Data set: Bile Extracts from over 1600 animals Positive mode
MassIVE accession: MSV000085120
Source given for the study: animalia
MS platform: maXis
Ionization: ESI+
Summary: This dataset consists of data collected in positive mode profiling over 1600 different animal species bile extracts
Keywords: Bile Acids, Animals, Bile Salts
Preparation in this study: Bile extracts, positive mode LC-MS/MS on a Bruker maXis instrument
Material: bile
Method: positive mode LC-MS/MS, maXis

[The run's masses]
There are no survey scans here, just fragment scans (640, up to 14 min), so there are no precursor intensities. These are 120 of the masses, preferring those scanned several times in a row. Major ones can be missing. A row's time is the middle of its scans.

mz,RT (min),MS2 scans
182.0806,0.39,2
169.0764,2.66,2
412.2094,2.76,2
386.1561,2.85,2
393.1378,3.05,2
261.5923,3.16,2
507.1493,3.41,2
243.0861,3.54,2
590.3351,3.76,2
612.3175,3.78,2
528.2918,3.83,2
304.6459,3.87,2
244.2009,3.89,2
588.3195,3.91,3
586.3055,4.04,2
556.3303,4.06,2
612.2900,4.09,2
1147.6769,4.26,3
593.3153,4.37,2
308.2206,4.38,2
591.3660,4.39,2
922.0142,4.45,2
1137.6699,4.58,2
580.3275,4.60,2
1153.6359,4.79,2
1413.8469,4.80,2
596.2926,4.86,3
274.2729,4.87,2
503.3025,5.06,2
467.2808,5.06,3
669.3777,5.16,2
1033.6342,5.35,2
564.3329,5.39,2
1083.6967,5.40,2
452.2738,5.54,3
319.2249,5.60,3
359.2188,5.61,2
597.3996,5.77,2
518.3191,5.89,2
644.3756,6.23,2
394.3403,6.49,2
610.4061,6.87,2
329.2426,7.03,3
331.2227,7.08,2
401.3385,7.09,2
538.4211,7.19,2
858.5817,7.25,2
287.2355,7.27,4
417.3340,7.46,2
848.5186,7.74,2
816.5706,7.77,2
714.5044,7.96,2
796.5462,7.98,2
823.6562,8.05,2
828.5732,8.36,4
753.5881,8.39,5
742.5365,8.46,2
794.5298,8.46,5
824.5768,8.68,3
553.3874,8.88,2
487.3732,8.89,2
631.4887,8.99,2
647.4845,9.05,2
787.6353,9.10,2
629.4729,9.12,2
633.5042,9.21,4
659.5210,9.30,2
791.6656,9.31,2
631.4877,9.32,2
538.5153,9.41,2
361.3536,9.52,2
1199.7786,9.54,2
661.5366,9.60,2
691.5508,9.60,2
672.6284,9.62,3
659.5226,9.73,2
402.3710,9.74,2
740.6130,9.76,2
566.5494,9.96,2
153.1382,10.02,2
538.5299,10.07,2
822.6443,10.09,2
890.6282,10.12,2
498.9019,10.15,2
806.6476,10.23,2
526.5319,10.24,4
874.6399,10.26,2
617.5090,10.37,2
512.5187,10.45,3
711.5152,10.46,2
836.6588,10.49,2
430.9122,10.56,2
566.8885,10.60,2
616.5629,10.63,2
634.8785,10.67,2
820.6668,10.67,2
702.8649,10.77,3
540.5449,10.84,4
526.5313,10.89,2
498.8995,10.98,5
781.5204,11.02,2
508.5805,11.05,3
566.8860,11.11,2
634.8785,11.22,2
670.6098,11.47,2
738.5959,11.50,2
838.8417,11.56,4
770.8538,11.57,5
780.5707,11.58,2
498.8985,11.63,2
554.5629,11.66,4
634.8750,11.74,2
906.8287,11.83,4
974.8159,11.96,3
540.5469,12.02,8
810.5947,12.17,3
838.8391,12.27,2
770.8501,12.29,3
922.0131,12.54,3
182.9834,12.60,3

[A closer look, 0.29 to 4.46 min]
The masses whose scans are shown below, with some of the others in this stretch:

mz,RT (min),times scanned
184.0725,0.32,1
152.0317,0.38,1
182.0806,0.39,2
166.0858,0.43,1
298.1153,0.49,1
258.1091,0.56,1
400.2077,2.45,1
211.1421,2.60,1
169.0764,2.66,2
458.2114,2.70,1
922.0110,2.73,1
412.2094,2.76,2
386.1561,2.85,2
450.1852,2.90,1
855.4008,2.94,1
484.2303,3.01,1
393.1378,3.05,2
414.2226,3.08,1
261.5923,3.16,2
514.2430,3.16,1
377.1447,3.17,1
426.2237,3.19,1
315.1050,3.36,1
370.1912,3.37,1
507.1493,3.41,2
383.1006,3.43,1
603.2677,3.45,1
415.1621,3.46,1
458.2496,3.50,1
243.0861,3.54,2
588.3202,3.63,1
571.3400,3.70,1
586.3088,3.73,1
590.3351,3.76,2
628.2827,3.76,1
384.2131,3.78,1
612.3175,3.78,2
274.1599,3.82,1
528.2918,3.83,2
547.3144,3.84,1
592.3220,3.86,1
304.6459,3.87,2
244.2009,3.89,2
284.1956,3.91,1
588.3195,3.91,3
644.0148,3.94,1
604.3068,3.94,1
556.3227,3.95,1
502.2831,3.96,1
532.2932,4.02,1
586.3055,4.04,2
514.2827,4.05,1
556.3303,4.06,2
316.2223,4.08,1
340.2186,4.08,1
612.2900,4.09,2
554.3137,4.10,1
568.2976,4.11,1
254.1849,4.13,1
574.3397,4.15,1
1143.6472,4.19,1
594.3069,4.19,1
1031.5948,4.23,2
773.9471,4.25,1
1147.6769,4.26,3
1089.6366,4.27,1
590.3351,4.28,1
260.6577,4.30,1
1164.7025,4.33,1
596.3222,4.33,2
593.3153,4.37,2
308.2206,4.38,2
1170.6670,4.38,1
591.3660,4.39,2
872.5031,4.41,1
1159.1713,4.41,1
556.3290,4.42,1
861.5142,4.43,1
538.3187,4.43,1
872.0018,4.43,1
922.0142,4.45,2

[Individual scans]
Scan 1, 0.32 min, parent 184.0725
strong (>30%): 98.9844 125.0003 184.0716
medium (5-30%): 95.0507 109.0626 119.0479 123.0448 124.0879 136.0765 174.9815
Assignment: Tentative composition C5H15NO4P+. Estimated probability 0.90. Class: Organic phosphoric acids and derivatives.
Assigned peaks:
- 98.9844 = H4O4P+ loss of C5H11N
- 125.0003 = C2H6O4P+ loss of C3H9N

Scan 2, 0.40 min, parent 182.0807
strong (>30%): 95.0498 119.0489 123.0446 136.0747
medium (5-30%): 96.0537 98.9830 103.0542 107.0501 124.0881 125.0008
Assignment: C9H12NO3+; most likely C9H11NO3 as [M+H]+. No structure assigned. Estimated probability 0.90. Class: Carboxylic acids and derivatives.
Candidates for C9H11NO3 [M+H]+, with the chance of each:
- o-Tyrosine, NC(Cc1ccccc1O)C(=O)O: 38%
- Tyrosine, NC(Cc1ccc(O)cc1)C(=O)O: 29%
- 3-Hydroxyphenylalanine, NC(Cc1cccc(O)c1)C(=O)O: 4%
- none of these: 29%
Assigned peaks:
- 95.0498 = C6H7O+ loss of C3H5NO2
- 103.0542 = C8H7+ loss of CH5NO3
- 107.0501 = C7H7O+ loss of C2H5NO2
- 119.0489 = C8H7O+ loss of CH5NO2
- 123.0446 = C7H7O2+ loss of C2H5NO
- 136.0747 = C8H10NO+ loss of CH2O2

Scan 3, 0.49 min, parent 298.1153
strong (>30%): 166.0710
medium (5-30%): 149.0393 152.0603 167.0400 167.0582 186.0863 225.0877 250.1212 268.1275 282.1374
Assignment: Tentative composition C11H16N5O5+. Estimated probability 0.84. Class: Purine nucleosides.
Assigned peaks:
- 186.0863 = C7H12N3O3+
- 225.0877 = C10H13N2O4+ loss of CH3N3O

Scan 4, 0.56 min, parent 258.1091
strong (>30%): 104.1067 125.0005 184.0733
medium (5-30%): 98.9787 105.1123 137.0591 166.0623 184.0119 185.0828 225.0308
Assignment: The ion is C8H21NO6P+. Estimated probability 1.00. Class: Glycerophospholipids.
Assigned peaks:
- 104.1067 = C5H14NO+
- 125.0005 = C2H6O4P+
- 137.0591 = C8H9O2+
- 166.0623 = C5H13NO3P+ loss of C3H8O3

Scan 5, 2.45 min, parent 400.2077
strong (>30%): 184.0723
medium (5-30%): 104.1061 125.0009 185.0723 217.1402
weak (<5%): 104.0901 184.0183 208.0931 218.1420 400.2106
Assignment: A weak lead: LPC 8:0;O, C16H34NO8P, [M+H]+. Estimated probability 0.51.
Assigned peaks:
- 104.1061 = C5H14NO+
- 125.0009 = C2H6O4P+
- 400.2106 = C16H35NO8P+ precursor

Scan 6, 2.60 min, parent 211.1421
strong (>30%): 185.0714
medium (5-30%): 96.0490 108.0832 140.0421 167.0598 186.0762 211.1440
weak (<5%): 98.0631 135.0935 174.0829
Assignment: Tentative composition C11H19N2O2+. A better scan would help confirm this. Much of the strong signal is not assigned to this ion.

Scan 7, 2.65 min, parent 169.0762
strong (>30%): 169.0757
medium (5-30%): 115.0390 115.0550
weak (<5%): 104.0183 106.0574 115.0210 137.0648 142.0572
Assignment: The ion is C11H9N2+. A better scan would help confirm this.

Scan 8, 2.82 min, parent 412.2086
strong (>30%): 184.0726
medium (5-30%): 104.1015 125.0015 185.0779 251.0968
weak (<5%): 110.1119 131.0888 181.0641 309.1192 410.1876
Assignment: C17H35NO8P+; most likely C17H34NO8P as [M+H]+. No structure assigned. Estimated probability 0.89. Class: Glycerophospholipids. A better scan would help confirm this.
Assigned peaks:
- 181.0641 = C13H9O+

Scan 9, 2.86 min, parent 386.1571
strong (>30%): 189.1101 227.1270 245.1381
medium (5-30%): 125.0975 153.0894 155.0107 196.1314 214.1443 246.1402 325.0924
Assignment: A weak lead: LPE 9:1;O2, C14H28NO9P, [M+H]+. Estimated probability 0.74.
Assigned peaks:
- 153.0894 = C9H13O2+
- 189.1101 = C9H17O4+
- 196.1314 = C11H18NO2+
- 214.1443 = C11H20NO3+
- 227.1270 = C12H19O4+
- 245.1381 = C12H21O5+

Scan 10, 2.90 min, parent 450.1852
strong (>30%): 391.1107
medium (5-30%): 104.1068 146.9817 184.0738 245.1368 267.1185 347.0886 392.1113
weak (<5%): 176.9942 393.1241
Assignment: Probably LPC 9:1;O2, C17H34NO9P, as [M+Na]+. Estimated probability 0.89.
Assigned peaks:
- 104.1068 = C5H14NO+
- 146.9817 = C2H5NaO4P+
- 267.1185 = C12H20NaO5+
- 391.1107 = C14H25NaO9P+ loss of C3H9N
- 393.1241 = C14H27NaO9P+ loss of C3H7N

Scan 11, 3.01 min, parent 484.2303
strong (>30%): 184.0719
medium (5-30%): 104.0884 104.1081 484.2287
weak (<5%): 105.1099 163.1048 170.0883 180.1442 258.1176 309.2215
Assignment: A weak lead: PC 12:1;O2, C20H38NO10P, [M+H]+. Estimated probability 0.59.
Assigned peaks:
- 104.1081 = C5H14NO+

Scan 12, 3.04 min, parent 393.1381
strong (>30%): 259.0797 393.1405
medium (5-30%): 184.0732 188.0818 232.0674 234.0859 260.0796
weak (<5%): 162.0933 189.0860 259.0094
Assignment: C17H20N4O7, [M+H]+: Riboflavol or an isomer (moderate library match). Cc1cc2nc3c(=O)n(O)c(=O)nc-3n(CC(O)C(O)C(O)CO)c2cc1C.
Assigned peaks:
- 188.0818 = C10H10N3O+
- 234.0859 = C11H12N3O3+
- 260.0796 = C16H10N3O+
- 393.1405 = C17H21N4O7+ precursor

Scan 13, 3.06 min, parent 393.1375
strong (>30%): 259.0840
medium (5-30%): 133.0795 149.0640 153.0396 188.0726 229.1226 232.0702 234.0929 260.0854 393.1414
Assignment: Tentatively Riboflavol, Cc1cc2nc3c(=O)n(O)c(=O)nc-3n(CC(O)C(O)C(O)CO)c2cc1C or a related isomer (C17H20N4O7, [M+H]+). Estimated probability 0.56. Class: Pteridines and derivatives.
Assigned peaks:
- 229.1226 = C15H17O2+
- 232.0702 = C11H10N3O3+
- 234.0929 = C16H12NO+
- 259.0840 = C12H11N4O3+
- 393.1414 = C17H21N4O7+ precursor

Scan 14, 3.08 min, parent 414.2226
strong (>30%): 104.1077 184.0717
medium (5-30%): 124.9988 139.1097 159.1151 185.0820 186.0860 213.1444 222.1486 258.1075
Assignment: A weak lead: LPC 9:0;O, C17H36NO8P, [M+H]+. Estimated probability 0.53.
Assigned peaks:
- 104.1077 = C5H14NO+
- 124.9988 = C2H6O4P+
- 139.1097 = C9H15O+
- 159.1151 = C12H15+
- 185.0820 = C9H13O4+
- 222.1486 = C13H20NO2+
- 258.1075 = C8H21NO6P+

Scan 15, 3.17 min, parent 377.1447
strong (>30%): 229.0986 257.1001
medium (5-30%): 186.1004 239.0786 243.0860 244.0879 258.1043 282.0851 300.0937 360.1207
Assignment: Tentatively Riboflavin, Cc1cc2nc3c(=O)[nH]c(=O)nc-3n(CC(O)C(O)C(O)CO)c2cc1C (C17H20N4O6, [M+H]+). Estimated probability 0.59. Class: Pteridines and derivatives. A better scan would help confirm this.
Candidates for C17H20N4O6 [M+H]+, with the chance of each:
- Riboflavin, Cc1cc2nc3c(=O)[nH]c(=O)nc-3n(CC(O)C(O)C(O)CO)c2cc1C: 59%
- Cc1cc2nc(-c3nnco3)c(=O)n(CC(O)C(O)C(O)CO)c2cc1C: 9%
- Cc1cc2nc3c(=O)[nH]c(=O)[nH]c3nc2cc1CCC(O)C(O)C(O)CO: 5%
- Cc1cc2nc3[nH]c(=O)n(CC(O)C(O)C(O)CO)c(=O)c3nc2cc1C: 5%
- Cc1cc(CC(O)C(O)C(O)CO)c2nc3[nH]c(=O)[nH]c(=O)c3nc2c1C: 4%
- none of these: 18%
Assigned peaks:
- 186.1004 = C11H12N3+
- 229.0986 = C13H13N2O2+
- 244.0879 = C16H10N3+
- 282.0851 = C15H12N3O3+
- 360.1207 = C17H18N3O6+ loss of NH3

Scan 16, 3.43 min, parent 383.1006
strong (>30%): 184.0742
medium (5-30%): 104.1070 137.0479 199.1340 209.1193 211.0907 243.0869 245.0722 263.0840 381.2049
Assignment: Low-mass fragments fit 104.1070 C5H14NO+. Formula candidates: C15H19N4O6S+ 0.12.

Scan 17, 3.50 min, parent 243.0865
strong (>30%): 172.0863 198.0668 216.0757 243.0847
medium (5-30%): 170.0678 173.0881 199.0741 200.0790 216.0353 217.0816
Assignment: Level 2: lumichrome | C12H10N4O2 | [M+H]+ | Cc1cc2nc3[nH]c(=O)[nH]c(=O)c3nc2cc1C. Class: Organoheterocyclic compounds > Pteridines and derivatives.
Assigned peaks:
- 172.0863 = C10H10N3+ loss of C2HNO2
- 198.0668 = C11H8N3O+ loss of CH3NO
- 216.0757 = C11H10N3O2+ loss of HCN
- 243.0847 = C12H11N4O2+ precursor

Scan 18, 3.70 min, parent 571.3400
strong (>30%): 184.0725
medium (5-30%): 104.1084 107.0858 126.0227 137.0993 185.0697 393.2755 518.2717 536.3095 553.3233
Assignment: Low-mass fragments fit 107.0858 C8H11+, 104.1084 C5H14NO+.

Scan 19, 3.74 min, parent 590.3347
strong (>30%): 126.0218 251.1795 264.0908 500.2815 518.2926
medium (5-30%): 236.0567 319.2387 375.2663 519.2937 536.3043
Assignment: The ion is C29H52NO9S+. Another ion of the same compound would help confirm this. Estimated probability 0.90.
Assigned peaks:
- 126.0218 = C2H8NO3S+
- 264.0908 = C10H18NO5S+
- 319.2387 = C24H31+
- 375.2663 = C27H35O+
- 518.2926 = C29H44NO5S+
- 536.3043 = C29H46NO6S+ loss of 3 H2O

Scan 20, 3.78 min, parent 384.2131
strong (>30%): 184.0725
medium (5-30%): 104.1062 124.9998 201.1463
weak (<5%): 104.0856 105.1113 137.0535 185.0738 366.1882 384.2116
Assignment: A weak lead: LPC 8:0, C16H34NO7P, [M+H]+. Estimated probability 0.58.
Assigned peaks:
- 104.1062 = C5H14NO+
- 124.9998 = C2H6O4P+
- 201.1463 = C11H21O3+
- 384.2116 = C16H35NO7P+ precursor

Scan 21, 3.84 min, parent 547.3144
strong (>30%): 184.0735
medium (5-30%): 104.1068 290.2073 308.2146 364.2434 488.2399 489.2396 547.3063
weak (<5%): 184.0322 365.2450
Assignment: Losses from the precursor: C3H9N to 488.2399. Low-mass fragments fit 104.1068 C5H14NO+.

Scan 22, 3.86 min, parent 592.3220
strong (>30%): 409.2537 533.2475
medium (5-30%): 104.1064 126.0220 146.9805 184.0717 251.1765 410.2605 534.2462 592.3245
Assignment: A weak lead: LPC 18:1;O3, C26H52NO10P, [M+Na]+. Another ion of the same compound would help confirm this. Estimated probability 0.69.
Assigned peaks:
- 104.1064 = C5H14NO+
- 146.9805 = C2H5NaO4P+
- 533.2475 = C23H43NaO10P+ loss of C3H9N
- 534.2462 = C22H42NNaO10P+ loss of C4H10
- 592.3245 = C26H52NNaO10P+ precursor

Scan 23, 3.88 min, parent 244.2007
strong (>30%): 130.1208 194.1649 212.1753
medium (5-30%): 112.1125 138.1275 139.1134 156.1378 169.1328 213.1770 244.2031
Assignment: Losses from the precursor: CH4O to 212.1753. Low-mass fragments fit 112.1125 C7H14N+. Formula candidates: C12H26N3O2+ 0.20.

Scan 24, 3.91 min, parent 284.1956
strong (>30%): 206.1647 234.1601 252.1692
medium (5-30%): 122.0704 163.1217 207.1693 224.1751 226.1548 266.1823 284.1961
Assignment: C14H26N3O3+; most likely C14H25N3O3 as [M+H]+. No structure assigned. Estimated probability 0.73.
Assigned peaks:
- 122.0704 = C6H8N3+
- 163.1217 = C10H15N2+
- 206.1647 = C12H20N3+ loss of C2H6O3
- 224.1751 = C12H22N3O+ loss of C2H4O2
- 226.1548 = C11H20N3O2+ loss of C3H6O
- 234.1601 = C13H20N3O+
- 252.1692 = C13H22N3O2+ loss of CH4O
- 284.1961 = C14H26N3O3+ precursor

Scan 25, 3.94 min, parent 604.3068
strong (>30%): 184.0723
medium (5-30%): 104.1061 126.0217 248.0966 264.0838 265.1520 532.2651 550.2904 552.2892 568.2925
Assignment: Low-mass fragments fit 104.1061 C5H14NO+.

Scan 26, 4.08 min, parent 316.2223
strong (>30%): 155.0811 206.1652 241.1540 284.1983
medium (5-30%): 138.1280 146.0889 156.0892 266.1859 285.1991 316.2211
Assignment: Losses from the precursor: CH4O to 284.1983. Low-mass fragments fit 138.1280 C9H16N+. Formula candidates: C15H30N3O4+ 0.17.

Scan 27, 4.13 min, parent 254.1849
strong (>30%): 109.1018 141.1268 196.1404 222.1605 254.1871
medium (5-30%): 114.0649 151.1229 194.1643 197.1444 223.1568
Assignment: Tentative composition C13H24N3O2+. A better scan would help confirm this. Estimated probability 0.85.
Assigned peaks:
- 109.1018 = C8H13+
- 114.0649 = C4H8N3O+
- 141.1268 = C9H17O+
- 151.1229 = C9H15N2+
- 194.1643 = C11H20N3+ loss of C2H4O2
- 222.1605 = C12H20N3O+ loss of CH4O
- 254.1871 = C13H24N3O2+ precursor

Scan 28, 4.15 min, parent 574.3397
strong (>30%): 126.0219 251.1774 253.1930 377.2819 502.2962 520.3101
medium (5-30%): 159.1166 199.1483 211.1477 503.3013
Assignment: [M+H]+ of C29H51NO8S; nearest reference CC(CCC(O)C(C)C(=O)NCCS(=O)(=O)O)C1CCC2C3C(O)CC4CC(O)CCC4(C)C3CC(O)C12C, or a close isomer.
Assigned peaks:
- 126.0219 = C2H8NO3S+
- 159.1166 = C12H15+
- 199.1483 = C15H19+
- 211.1477 = C16H19+
- 253.1930 = C19H25+
- 377.2819 = C27H37O+
- 502.2962 = C29H44NO4S+
- 520.3101 = C29H46NO5S+ loss of 3 H2O

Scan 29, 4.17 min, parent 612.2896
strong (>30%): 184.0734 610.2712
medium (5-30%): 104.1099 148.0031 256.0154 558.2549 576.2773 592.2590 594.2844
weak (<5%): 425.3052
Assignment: Formula candidates: C30H47NO10P+ 0.11.

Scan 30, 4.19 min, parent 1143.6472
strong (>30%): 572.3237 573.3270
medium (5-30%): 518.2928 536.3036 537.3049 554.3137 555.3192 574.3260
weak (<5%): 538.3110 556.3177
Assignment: Tentative composition C58H99N2O16S2+. Another ion of the same compound would help confirm this. Much of the strong signal is not assigned to this ion.

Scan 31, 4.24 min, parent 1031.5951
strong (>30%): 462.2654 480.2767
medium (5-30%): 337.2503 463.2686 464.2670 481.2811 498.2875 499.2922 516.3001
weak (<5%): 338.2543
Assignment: The ion is C52H91N2O14S2+. Estimated probability 1.00. Class: Steroids and steroid derivatives.

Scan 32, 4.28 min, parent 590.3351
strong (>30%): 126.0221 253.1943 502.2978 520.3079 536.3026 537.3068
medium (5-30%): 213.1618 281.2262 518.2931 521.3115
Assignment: Level 3: related to the [M+H-H2O]+ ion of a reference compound, CC(CCC(O)C(C)C(=O)NCCS(=O)(=O)O)C1CCC2C3C(O)CC4CC(O)CCC4(C)C3CC(O)C12C, with +H2O2 (+34.0055 Da). Ion formula C29H52NO9S+. Most simply two hydroxyls across a double bond, position undetermined. The formula is firmer than the structure.
Assigned peaks:
- 126.0221 = C2H8NO3S+
- 213.1618 = C16H21+
- 253.1943 = C19H25+
- 536.3026 = C29H46NO6S+ loss of 3 H2O

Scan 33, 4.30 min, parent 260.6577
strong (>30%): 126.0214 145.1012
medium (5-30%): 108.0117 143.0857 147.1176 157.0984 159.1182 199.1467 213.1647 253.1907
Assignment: Unknown.

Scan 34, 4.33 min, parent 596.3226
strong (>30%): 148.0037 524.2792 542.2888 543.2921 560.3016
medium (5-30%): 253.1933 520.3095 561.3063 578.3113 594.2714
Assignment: Level 2: C29H51NO8S | [M+Na]+ | CC(CCC(O)C(C)C(=O)NCCS(=O)(=O)O)C1CCC2C3C(O)CC4CC(O)CCC4(C)C3CC(O)C12C.
Assigned peaks:
- 578.3113 = C29H49NNaO7S+ loss of H2O

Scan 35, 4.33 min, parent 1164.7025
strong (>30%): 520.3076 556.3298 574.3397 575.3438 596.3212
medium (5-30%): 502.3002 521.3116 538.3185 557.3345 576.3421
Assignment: Comes out with scan 34, and the two masses fit one molecule, C29H51NO8S, as [M+Na]+ there and [2M+NH4]+ here. That would make the ion C58H106N3O16S2+.

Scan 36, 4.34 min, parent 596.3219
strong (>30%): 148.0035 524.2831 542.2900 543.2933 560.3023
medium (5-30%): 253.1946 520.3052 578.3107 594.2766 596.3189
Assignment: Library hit: CC(CCC(O)C(C)C(=O)NCCS(=O)(=O)O)C1CCC2C3C(O)CC4CC(O)CCC4(C)C3CC(O)C12C; C29H51NO8S; [M+Na]+.
Assigned peaks:
- 578.3107 = C29H49NNaO7S+ loss of H2O
- 596.3189 = C29H51NNaO8S+ precursor

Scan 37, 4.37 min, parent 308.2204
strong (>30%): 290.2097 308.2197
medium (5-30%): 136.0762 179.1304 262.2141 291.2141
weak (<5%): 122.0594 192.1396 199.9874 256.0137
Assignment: C18H30NO3+; most likely C18H29NO3 as [M+H]+. No structure assigned. Estimated probability 1.00. Class: Pyridines and derivatives.
Assigned peaks:
- 136.0762 = C8H10NO+
- 192.1396 = C12H18NO+
- 262.2141 = C17H28NO+ loss of CH2O2
- 290.2097 = C18H28NO2+ loss of H2O
- 308.2197 = C18H30NO3+ precursor

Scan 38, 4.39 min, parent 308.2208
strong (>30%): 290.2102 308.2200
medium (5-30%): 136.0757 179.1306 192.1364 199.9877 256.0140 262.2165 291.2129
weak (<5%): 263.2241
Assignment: C18H30NO3+; most likely C18H29NO3 as [M+H]+. No structure assigned. Estimated probability 0.98.
Assigned peaks:
- 136.0757 = C8H10NO+
- 192.1364 = C12H18NO+
- 262.2165 = C17H28NO+ loss of CH2O2
- 290.2102 = C18H28NO2+ loss of H2O
- 308.2200 = C18H30NO3+ precursor

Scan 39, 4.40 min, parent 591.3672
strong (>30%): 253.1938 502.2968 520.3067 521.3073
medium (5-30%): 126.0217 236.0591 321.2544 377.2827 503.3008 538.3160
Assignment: Appears at about the same time as scan 34, and together they fit one molecule, C29H51NO8S, as [M+Na]+ there and [M+NH4]+ here. Tentatively CC(CCC(O)C(C)C(=O)NCCS(=O)(=O)O)C1CCC2C3C(O)CC4CC(O)CCC4(C)C3CC(O)C12C (C29H51NO8S, [M+NH4]+). Estimated probability 0.58. Class: Steroids and steroid derivatives.
Candidates for C29H51NO8S [M+NH4]+, with the chance of each:
- CC(CCC(O)C(C)C(=O)NCCS(=O)(=O)O)C1CCC2C3C(O)CC4CC(O)CCC4(C)C3CC(O)C12C: 58%
- none of these: 42%
Assigned peaks:
- 126.0217 = C2H8NO3S+
- 236.0591 = C8H14NO5S+
- 253.1938 = C19H25+
- 502.2968 = C29H44NO4S+
- 520.3067 = C29H46NO5S+
- 538.3160 = C29H48NO6S+ loss of 2 H2O + NH3

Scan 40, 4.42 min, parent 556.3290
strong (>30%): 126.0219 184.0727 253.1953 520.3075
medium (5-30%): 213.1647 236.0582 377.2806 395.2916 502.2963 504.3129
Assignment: Precursor ion composition C29H50NO7S+; no structure assigned.
Assigned peaks:
- 126.0219 = C2H8NO3S+
- 236.0582 = C8H14NO5S+
- 377.2806 = C27H37O+
- 395.2916 = C27H39O2+
- 502.2963 = C29H44NO4S+ loss of 3 H2O
- 520.3075 = C29H46NO5S+ loss of 2 H2O

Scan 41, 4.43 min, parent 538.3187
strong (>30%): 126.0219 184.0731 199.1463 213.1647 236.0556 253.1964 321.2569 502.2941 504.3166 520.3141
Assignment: Level 4: C29H48NO6S+.
Assigned peaks:
- 126.0219 = C2H8NO3S+
- 199.1463 = C15H19+
- 502.2941 = C29H44NO4S+ loss of 2 H2O

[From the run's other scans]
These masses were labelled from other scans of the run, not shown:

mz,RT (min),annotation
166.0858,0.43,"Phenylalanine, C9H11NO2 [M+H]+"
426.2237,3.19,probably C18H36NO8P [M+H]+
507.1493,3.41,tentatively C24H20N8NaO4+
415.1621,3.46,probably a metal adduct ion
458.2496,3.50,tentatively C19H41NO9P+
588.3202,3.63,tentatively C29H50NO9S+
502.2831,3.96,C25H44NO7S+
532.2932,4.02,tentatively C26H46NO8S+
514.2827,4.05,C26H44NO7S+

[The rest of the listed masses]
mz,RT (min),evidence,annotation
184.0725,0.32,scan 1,tentatively C5H15NO4P+
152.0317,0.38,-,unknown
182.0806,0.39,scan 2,probably C9H11NO3 [M+H]+
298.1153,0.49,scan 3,tentatively C11H16N5O5+
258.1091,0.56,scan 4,C8H21NO6P+
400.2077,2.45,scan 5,"tentatively LPC 8:0;O, C16H34NO8P [M+H]+"
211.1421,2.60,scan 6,tentatively C11H19N2O2+ (the spectrum may be mixed)
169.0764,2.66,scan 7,probably C11H9N2+
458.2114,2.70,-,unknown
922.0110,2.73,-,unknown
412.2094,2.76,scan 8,probably C17H34NO8P [M+H]+
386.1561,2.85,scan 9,"tentatively LPE 9:1;O2, C14H28NO9P [M+H]+"
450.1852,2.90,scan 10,"likely LPC 9:1;O2, C17H34NO9P [M+Na]+"
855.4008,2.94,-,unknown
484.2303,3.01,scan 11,"tentatively PC 12:1;O2, C20H38NO10P [M+H]+"
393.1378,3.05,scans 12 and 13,"tentatively Riboflavol or an isomer, C17H20N4O7 [M+H]+"
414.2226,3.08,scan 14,"tentatively LPC 9:0;O, C17H36NO8P [M+H]+"
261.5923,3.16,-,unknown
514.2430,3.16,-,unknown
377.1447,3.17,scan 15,"tentatively Riboflavin, C17H20N4O6 [M+H]+"
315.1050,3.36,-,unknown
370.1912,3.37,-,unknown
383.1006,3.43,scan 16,unknown
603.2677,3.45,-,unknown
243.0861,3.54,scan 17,"putatively lumichrome, C12H10N4O2 [M+H]+"
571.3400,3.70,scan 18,unknown
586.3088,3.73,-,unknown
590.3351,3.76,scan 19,probably C29H52NO9S+
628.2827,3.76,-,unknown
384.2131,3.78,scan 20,"tentatively LPC 8:0, C16H34NO7P [M+H]+"
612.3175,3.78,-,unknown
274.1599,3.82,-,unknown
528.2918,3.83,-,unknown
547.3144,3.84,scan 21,unknown
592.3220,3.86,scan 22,"tentatively LPC 18:1;O3, C26H52NO10P [M+Na]+"
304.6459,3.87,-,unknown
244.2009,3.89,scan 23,unknown
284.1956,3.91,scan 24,probably C14H25N3O3 [M+H]+
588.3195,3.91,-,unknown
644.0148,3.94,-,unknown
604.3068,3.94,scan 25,unknown
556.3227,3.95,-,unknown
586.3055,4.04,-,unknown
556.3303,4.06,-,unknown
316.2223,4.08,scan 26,unknown
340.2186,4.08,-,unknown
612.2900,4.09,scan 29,unknown
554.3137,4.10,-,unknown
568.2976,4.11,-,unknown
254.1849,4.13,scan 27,tentatively C13H24N3O2+
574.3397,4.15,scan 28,"tentatively CC(CCC(O)C(C)C(=O)NCCS(=O)(=O)O)C1CCC2C3C(O)CC4CC(O)CCC4(C)C3CC(O)C12C or an isomer, C29H51NO8S [M+H]+"
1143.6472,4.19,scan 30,tentatively C58H99N2O16S2+ (the spectrum may be mixed)
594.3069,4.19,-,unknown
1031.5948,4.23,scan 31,C52H91N2O14S2+
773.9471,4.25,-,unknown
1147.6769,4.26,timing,probably [2M+H]+ of the molecule that gives 596.3222 (C29H51NO8S)
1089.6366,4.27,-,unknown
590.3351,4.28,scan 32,C29H52NO9S+
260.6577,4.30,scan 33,unknown
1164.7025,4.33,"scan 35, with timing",probably [2M+NH4]+ of the molecule that gives 596.3222 (C29H51NO8S)
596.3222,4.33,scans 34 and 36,"putatively CC(CCC(O)C(C)C(=O)NCCS(=O)(=O)O)C1CCC2C3C(O)CC4CC(O)CCC4(C)C3CC(O)C12C, C29H51NO8S [M+Na]+"
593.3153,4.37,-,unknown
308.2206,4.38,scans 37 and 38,probably C18H29NO3 [M+H]+
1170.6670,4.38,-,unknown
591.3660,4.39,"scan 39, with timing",probably [M+NH4]+ of the molecule that gives 596.3222 (C29H51NO8S)
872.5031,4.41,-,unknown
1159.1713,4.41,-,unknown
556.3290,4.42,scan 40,C29H50NO7S+
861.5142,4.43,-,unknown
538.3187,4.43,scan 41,C29H48NO6S+
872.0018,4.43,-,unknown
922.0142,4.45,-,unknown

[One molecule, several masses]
- At 4.33 min, 4 masses probably come from one molecule, putatively CC(CCC(O)C(C)C(=O)NCCS(=O)(=O)O)C1CCC2C3C(O)CC4CC(O)CCC4(C)C3CC(O)C12C (C29H51NO8S): 596.3222 [M+Na]+, 591.3660 [M+NH4]+, 1147.6769 [2M+H]+ and 1164.7025 [2M+NH4]+.